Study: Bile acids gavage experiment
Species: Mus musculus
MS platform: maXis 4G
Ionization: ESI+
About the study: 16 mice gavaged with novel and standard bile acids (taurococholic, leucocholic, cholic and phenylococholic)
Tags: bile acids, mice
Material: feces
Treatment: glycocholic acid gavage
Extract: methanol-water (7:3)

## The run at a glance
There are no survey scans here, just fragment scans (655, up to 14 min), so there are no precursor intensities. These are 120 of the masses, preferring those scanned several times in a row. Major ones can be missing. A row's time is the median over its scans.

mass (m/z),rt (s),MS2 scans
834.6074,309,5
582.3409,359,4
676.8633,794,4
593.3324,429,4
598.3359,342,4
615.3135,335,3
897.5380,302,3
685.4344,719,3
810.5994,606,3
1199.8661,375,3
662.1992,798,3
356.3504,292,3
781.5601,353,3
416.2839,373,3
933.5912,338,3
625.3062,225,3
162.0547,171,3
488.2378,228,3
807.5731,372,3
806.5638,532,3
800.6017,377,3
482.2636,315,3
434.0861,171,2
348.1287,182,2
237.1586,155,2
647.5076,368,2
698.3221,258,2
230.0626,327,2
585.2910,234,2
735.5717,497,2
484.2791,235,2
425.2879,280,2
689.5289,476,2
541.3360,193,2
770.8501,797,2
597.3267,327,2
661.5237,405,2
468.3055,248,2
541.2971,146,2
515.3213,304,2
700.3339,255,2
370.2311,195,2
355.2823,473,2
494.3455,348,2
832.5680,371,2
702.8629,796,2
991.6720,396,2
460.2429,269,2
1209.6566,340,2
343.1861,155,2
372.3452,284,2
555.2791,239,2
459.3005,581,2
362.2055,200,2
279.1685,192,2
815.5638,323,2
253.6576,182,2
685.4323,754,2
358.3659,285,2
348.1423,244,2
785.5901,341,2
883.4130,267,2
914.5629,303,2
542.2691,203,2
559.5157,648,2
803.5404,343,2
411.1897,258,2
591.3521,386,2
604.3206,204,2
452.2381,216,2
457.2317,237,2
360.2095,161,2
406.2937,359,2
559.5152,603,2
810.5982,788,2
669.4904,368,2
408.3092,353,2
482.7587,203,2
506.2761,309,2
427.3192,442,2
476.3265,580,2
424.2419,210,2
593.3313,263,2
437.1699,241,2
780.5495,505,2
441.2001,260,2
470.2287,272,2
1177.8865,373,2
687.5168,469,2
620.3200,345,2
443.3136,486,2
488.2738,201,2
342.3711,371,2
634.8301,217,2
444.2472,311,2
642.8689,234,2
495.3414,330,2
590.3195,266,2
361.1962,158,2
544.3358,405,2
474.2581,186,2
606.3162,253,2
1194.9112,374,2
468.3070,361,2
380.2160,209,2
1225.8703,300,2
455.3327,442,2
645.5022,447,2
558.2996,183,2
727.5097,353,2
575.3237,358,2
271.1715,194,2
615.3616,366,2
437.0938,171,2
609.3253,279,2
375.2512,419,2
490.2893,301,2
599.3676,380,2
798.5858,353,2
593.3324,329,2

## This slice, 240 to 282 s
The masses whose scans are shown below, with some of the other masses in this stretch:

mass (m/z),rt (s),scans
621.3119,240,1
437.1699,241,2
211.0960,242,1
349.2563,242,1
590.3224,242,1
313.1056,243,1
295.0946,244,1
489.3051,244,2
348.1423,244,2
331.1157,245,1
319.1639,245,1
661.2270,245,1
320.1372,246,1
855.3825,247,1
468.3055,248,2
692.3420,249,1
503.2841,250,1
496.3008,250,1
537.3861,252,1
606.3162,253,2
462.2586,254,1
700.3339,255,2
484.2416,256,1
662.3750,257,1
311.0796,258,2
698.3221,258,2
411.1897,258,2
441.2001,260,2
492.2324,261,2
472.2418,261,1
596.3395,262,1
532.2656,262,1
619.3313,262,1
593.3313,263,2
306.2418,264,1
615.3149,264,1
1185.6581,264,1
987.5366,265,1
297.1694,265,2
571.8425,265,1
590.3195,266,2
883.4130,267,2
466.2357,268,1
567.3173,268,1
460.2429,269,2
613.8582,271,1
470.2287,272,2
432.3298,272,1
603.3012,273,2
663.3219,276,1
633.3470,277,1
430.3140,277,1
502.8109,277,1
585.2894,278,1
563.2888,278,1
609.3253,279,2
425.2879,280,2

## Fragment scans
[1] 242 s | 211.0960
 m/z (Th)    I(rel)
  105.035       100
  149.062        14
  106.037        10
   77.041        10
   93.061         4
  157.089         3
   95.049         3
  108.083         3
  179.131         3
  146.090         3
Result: Ion formula C11H15O4+; adduct and structure open. A better scan would help confirm this. Much of the strong signal is not assigned to this ion.

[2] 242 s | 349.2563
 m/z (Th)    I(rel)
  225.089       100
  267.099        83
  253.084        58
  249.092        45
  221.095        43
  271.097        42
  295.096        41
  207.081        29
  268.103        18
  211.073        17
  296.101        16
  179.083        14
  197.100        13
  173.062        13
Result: No confident match or formula.

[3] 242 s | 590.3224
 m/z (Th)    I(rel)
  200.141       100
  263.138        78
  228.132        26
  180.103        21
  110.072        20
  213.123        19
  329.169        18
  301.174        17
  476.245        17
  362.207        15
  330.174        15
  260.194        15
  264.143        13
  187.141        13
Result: Unknown.

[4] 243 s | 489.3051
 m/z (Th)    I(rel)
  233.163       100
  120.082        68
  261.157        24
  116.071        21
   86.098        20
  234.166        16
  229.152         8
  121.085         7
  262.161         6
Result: Ion formula C26H41N4O5+; adduct and structure open. Estimated probability 1.00. Likely class: Polypeptides.
Peak assignments: m/z 261.157 C10H21N4O4+; m/z 120.082 C8H10N+; m/z 116.071 C5H10NO2+; m/z 86.098 C5H12N+

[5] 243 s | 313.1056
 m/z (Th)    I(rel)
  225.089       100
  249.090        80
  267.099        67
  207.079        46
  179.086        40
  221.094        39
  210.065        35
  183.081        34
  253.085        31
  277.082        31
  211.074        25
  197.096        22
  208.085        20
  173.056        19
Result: Ion formula C18H17O5+; adduct and structure open. A better scan would help confirm this.

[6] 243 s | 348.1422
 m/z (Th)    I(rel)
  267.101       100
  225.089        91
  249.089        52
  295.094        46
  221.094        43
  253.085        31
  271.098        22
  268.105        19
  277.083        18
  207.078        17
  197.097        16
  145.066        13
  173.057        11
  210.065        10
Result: Ion formula C18H22NO6+; adduct and structure open. A better scan would help confirm this.

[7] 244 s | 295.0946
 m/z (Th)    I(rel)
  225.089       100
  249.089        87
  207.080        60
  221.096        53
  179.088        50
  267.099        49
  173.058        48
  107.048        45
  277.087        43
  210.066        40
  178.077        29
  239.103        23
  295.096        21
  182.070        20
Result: Best ion formula, uncertain: C18H15O4+. This ion alone may not settle the call.

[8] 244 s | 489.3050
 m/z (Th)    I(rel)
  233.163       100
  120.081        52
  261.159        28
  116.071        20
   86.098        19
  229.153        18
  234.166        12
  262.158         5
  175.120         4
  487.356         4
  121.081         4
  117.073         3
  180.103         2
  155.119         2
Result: C26H41N4O5+; most likely C26H40N4O5 as [M+H]+. No structure assigned. Estimated probability 0.97. Likely class: Polypeptides.
Peak assignments: m/z 262.158 C19H20N+; m/z 261.159 C15H21N2O2+; m/z 175.120 C6H15N4O2+; m/z 120.081 C8H10N+; m/z 116.071 C5H10NO2+

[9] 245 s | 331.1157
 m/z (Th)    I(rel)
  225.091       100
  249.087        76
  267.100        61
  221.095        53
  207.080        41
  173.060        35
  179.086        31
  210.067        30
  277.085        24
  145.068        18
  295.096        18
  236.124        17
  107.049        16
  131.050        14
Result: C18H19O6+; most likely C18H18O6 as [M+H]+. No structure assigned. Estimated probability 0.96.
Peak assignments: m/z 295.096 C18H15O4+ (2 H2O lost); m/z 277.085 C18H13O3+ (3 H2O lost); m/z 267.100 C17H15O3+ (CH2O2 + H2O lost); m/z 225.091 C15H13O2+; m/z 210.067 C14H10O2+•; m/z 207.080 C15H11O+; m/z 179.086 C14H11+; m/z 173.060 C11H9O2+; m/z 131.050 C9H7O+; m/z 107.049 C7H7O+

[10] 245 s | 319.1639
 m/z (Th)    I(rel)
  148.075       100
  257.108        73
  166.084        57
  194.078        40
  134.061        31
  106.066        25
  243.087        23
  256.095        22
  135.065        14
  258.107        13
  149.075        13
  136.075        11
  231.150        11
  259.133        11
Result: Best ion formula, uncertain: C17H23N2O4+. A better scan would help confirm this.

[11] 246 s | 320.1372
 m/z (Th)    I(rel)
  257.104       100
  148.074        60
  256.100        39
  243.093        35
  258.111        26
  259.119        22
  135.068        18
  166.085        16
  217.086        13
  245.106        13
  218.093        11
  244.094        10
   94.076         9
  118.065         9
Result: Best ion formula, uncertain: C16H19FN3O3+. A better scan would help confirm this. Estimated probability 0.71.
Peak assignments: m/z 259.119 C15H17NO3+•; m/z 257.104 C15H15NO3+•; m/z 256.100 C15H13FN2O+•; m/z 245.106 C14H15NO3+•; m/z 243.093 C14H12FN2O+ (C2H7NO2 lost); m/z 217.086 C13H13O3+; m/z 118.065 C8H8N+

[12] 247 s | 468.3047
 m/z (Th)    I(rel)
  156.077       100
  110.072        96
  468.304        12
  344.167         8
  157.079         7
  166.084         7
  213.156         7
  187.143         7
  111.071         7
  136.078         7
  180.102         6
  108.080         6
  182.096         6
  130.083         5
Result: C24H42N3O6+; most likely C24H41N3O6 as [M+H]+. No structure assigned. A better scan would help confirm this. Estimated probability 0.73.
Peak assignments: m/z 468.304 precursor; m/z 187.143 C9H19N2O2+; m/z 182.096 C13H12N+; m/z 180.102 C10H14NO2+; m/z 156.077 C6H10N3O2+; m/z 110.072 C5H8N3+; m/z 108.080 C7H10N+

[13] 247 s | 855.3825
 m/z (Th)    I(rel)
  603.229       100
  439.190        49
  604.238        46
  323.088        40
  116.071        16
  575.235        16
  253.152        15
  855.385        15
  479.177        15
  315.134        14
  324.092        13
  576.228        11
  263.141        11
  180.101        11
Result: Small ions: 116.071 C5H10NO2+.

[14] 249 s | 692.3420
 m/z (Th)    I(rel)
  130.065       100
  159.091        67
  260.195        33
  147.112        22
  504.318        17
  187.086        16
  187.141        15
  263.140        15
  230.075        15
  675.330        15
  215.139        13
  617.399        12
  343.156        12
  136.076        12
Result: Small ions: 147.112 C6H15N2O2+, 130.065 C9H8N+.

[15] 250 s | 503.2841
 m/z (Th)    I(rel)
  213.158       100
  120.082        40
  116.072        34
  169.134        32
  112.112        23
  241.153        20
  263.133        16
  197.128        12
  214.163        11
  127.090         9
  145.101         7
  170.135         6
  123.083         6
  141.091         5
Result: Best ion formula, uncertain: C26H39N4O6+. This spectrum alone may not be enough to confirm it.

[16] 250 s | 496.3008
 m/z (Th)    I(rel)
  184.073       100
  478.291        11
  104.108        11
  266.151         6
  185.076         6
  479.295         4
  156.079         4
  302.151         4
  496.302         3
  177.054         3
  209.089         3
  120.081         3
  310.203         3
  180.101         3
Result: Tentatively the lipid PC 15:0 (C23H46NO8P, [M+H]+). Estimated probability 0.91.
Peak assignments: m/z 496.302 precursor; m/z 478.291 C23H45NO7P+ (H2O lost); m/z 266.151 C11H25NO4P+; m/z 184.073 C5H15NO4P+; m/z 104.108 C5H14NO+

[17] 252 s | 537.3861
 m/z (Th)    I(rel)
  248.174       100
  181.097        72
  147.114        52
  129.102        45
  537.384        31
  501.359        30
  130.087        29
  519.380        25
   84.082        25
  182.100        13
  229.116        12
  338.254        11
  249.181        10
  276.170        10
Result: Ion formula C30H53N2O6+; adduct and structure open. A better scan would help confirm this. Estimated probability 0.94.
Peak assignments: m/z 519.380 C30H51N2O5+ (H2O lost); m/z 338.254 C16H36NO6+; m/z 249.181 C11H25N2O4+; m/z 181.097 C9H13N2O2+; m/z 147.114 C6H15N2O2+; m/z 130.087 C6H12NO2+; m/z 129.102 C6H13N2O+
Structure candidates for C30H52N2O6 [M+H]+, most likely first: CC(CCC(=O)NCCCCC(N)C(=O)O)C1CCC2C3C(O)C(O)C4CC(O)CCC4(C)C3CCC12C (in silico): 9%; Lys-bMCA, CC(CCC(=O)NC(CCCCN)C(=O)O)C1CCC2C3C(O)C(O)C4CC(O)CCC4(C)C3CCC12C (in silico): 5%; not listed: 86%

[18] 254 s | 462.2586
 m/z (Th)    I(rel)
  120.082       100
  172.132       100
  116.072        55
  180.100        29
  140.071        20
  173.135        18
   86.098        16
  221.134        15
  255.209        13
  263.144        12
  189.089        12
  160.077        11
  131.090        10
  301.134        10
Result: Best ion formula, uncertain: C24H36N3O6+. A better scan would help confirm this.

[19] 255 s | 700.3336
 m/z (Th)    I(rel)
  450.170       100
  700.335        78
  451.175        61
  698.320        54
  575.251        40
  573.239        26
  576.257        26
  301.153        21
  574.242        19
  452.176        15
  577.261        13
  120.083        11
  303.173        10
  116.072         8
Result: C32H55NNaO12S+; most likely C32H55NO12S as [M+Na]+. No structure assigned. This ion alone may not settle the call. Estimated probability 0.75.
Peak assignments: m/z 700.335 precursor; m/z 451.175 C21H32NaO7S+; m/z 301.153 C14H23NO6+•; m/z 116.072 C5H10NO2+

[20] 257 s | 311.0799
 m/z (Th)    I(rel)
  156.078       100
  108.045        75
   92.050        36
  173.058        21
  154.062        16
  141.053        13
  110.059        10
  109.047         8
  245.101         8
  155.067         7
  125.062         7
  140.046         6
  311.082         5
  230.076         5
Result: Level 2: Sulfadimethoxine | C12H14N4O4S | [M+H]+ | N(c1cc(OC)nc(OC)n1)S(=O)(=O)c1ccc(N)cc1. (Benzenoids > Benzene and substituted derivatives).
Peak assignments: m/z 311.082 precursor; m/z 173.058 C9H7N3O+•; m/z 156.078 C6H10N3O2+ from *Nc1cc(OC)nc(OC)n1; m/z 154.062 C6H8N3O2+ from *Nc1cc(OC)nc(OC)n1; m/z 141.053 C5H7N3O2+•; m/z 140.046 C5H6N3O2+; m/z 108.045 C6H6NO+; m/z 92.050 C6H6N+ from *c1ccc(N)cc1

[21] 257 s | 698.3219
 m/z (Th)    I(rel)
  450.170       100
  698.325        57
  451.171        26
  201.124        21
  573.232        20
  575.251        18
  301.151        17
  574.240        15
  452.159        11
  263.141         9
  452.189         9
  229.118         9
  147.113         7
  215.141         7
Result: Best ion formula, uncertain: C35H48N5O8S+. A better scan would help confirm this. Estimated probability 0.73.
Peak assignments: m/z 698.325 precursor; m/z 574.240 C32H36N3O5S+; m/z 301.151 C12H21N4O5+; m/z 229.118 C10H17N2O4+; m/z 215.141 C10H19N2O3+; m/z 201.124 C9H17N2O3+; m/z 147.113 C6H15N2O2+

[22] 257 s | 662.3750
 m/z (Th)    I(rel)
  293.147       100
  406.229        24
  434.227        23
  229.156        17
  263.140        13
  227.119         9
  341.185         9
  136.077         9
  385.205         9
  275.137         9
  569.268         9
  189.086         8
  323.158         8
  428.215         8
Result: Small ions: 136.077 C8H10NO+.

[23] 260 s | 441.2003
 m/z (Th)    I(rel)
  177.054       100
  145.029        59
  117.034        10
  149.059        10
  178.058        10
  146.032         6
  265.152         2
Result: Formula C24H28N2O6, ion [M+H]+. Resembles Diferuloyl putrescine (COc1cc(C=CC(=O)NCCCCNC(=O)C=Cc2ccc(O)c(OC)c2)ccc1O) but not peak for peak; possibly an isomer. Class: Phenols.
Peak assignments: m/z 177.054 C10H9O3+; m/z 145.029 C9H5O2+; m/z 117.034 C8H5O+

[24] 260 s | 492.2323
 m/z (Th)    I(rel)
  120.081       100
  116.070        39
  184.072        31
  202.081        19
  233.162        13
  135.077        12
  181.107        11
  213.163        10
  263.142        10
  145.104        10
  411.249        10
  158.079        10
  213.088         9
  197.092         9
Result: Small ions: 120.081 C8H10N+, 116.070 C5H10NO2+.

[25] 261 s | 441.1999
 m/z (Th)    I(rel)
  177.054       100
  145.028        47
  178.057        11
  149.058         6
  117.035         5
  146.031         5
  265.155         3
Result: C24H28N2O6, [M+H]+: Diferuloyl putrescine or an isomer (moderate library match). COc1cc(C=CC(=O)NCCCCNC(=O)C=Cc2ccc(O)c(OC)c2)ccc1O. Belongs to Phenols.
Peak assignments: m/z 265.155 C14H21N2O3+; m/z 177.054 C10H9O3+; m/z 145.028 C9H5O2+; m/z 117.035 C8H5O+

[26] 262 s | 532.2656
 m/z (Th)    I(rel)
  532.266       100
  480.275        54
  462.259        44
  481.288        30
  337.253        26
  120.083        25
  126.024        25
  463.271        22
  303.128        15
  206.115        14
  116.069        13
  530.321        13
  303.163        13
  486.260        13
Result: Not annotated.

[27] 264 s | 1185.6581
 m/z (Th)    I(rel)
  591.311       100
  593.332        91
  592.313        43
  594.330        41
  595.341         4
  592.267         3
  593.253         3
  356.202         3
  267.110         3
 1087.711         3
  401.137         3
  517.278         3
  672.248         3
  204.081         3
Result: Ion formula C66H89N8O12+; adduct and structure open. This ion alone may not settle the call. Much of the strong signal is not assigned to this ion.

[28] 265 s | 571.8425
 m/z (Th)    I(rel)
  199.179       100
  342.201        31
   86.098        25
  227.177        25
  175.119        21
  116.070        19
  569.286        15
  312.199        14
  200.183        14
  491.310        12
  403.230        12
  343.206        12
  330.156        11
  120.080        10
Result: Small ions: 120.080 C8H10N+, 116.070 C5H10NO2+.

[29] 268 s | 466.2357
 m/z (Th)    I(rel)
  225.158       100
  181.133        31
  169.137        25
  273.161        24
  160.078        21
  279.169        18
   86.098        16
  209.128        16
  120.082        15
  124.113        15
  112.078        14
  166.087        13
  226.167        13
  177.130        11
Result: Best ion formula, uncertain: C23H36N3O5S+. A better scan would help confirm this.

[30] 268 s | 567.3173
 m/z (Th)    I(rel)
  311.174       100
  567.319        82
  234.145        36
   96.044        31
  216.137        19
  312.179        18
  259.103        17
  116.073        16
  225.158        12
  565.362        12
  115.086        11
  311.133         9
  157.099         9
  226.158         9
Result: Small ions: 115.086 C5H11N2O+.

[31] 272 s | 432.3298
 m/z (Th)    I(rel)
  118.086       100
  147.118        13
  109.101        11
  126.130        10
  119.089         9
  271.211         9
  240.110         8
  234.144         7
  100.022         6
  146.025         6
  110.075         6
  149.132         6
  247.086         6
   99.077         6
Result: Small ions: 149.132 C11H17+, 147.118 C11H15+, 118.086 C5H12NO2+, 109.101 C8H13+. Candidate ion formulas, none certain: C23H46NO6+ 0.27.

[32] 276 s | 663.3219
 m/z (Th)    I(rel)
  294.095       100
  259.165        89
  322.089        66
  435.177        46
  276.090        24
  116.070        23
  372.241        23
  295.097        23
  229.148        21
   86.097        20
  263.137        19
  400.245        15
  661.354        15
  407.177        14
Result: Small ions: 116.070 C5H10NO2+, 86.097 C5H12N+.

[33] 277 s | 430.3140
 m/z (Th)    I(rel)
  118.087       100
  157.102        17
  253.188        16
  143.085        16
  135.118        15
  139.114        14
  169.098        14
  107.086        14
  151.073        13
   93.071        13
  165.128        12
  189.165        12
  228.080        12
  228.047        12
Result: Small ions: 165.128 C11H17O+, 157.102 C12H13+, 135.118 C10H15+, 118.087 C5H12NO2+, 107.086 C8H11+, 93.071 C7H9+.

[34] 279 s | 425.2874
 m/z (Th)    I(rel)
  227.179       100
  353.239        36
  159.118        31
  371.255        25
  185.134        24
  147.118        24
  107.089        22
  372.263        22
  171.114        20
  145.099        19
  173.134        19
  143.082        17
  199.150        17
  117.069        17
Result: Best ion formula, uncertain: C24H41O6+. A better scan would help confirm this.

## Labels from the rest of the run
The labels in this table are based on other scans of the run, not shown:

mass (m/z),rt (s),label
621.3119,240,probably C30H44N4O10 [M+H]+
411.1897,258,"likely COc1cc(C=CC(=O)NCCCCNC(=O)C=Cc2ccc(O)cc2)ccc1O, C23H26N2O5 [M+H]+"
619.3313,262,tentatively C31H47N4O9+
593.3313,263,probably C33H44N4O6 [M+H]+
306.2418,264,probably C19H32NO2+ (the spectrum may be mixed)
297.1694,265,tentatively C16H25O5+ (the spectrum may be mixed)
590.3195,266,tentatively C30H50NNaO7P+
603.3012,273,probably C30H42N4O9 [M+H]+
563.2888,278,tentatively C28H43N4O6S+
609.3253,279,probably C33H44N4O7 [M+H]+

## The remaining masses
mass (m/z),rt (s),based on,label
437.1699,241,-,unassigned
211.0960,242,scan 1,probably C11H15O4+ (the spectrum may be mixed)
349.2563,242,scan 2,unassigned
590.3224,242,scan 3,unassigned
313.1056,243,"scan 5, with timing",probably [M+H-H2O]+ of the molecule that gives 331.1157 (C18H18O6)
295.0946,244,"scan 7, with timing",probably [M+H-2H2O]+ of the molecule that gives 331.1157 (C18H18O6)
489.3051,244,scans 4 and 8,probably C26H40N4O5 [M+H]+
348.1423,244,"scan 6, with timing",probably [M+NH4]+ of the molecule that gives 331.1157 (C18H18O6)
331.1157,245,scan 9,probably C18H18O6 [M+H]+
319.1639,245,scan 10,tentatively C17H23N2O4+
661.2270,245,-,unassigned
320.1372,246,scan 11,tentatively C16H19FN3O3+
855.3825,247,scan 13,unassigned
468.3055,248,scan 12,probably C24H41N3O6 [M+H]+
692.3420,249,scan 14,unassigned
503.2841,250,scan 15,tentatively C26H39N4O6+
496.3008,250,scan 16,"tentatively PC 15:0, C23H46NO8P [M+H]+"
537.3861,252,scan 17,probably C30H53N2O6+
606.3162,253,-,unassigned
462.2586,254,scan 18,tentatively C24H36N3O6+
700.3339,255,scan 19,probably C32H55NO12S [M+Na]+
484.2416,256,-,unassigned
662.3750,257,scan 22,unassigned
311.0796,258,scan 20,"putatively Sulfadimethoxine, C12H14N4O4S [M+H]+, often an added standard"
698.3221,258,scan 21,tentatively C35H48N5O8S+
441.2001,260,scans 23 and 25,"tentatively Diferuloyl putrescine or an isomer, C24H28N2O6 [M+H]+"
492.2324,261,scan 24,unassigned
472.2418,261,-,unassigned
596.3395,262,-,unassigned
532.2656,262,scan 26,unassigned
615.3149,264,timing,probably [M+Na]+ of the molecule that gives 593.3313 (C33H44N4O6)
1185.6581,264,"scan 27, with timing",probably [2M+H]+ of the molecule that gives 593.3313 (C33H44N4O6)
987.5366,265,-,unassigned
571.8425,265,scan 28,unassigned
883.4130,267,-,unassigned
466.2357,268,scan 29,tentatively C23H36N3O5S+
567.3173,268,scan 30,unassigned
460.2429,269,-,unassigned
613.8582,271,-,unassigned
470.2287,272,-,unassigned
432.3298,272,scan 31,unassigned
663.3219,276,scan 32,unassigned
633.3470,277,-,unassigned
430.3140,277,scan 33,unassigned
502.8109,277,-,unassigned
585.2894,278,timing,probably [M+H-H2O]+ of the molecule that gives 603.3012 (C30H42N4O9)
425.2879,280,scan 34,tentatively C24H41O6+

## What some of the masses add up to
- At 245 s, 4 masses probably come from one molecule, C18H18O6: 331.1157 [M+H]+, 348.1423 [M+NH4]+, 313.1056 [M+H-H2O]+ and 295.0946 [M+H-2H2O]+.
- At 263 s, 3 masses probably come from one molecule, C33H44N4O6: 593.3313 [M+H]+, 615.3149 [M+Na]+ and 1185.6581 [2M+H]+.
- At 273 s, 2 masses probably come from one molecule, C30H42N4O9: 603.3012 [M+H]+ and 585.2894 [M+H-H2O]+.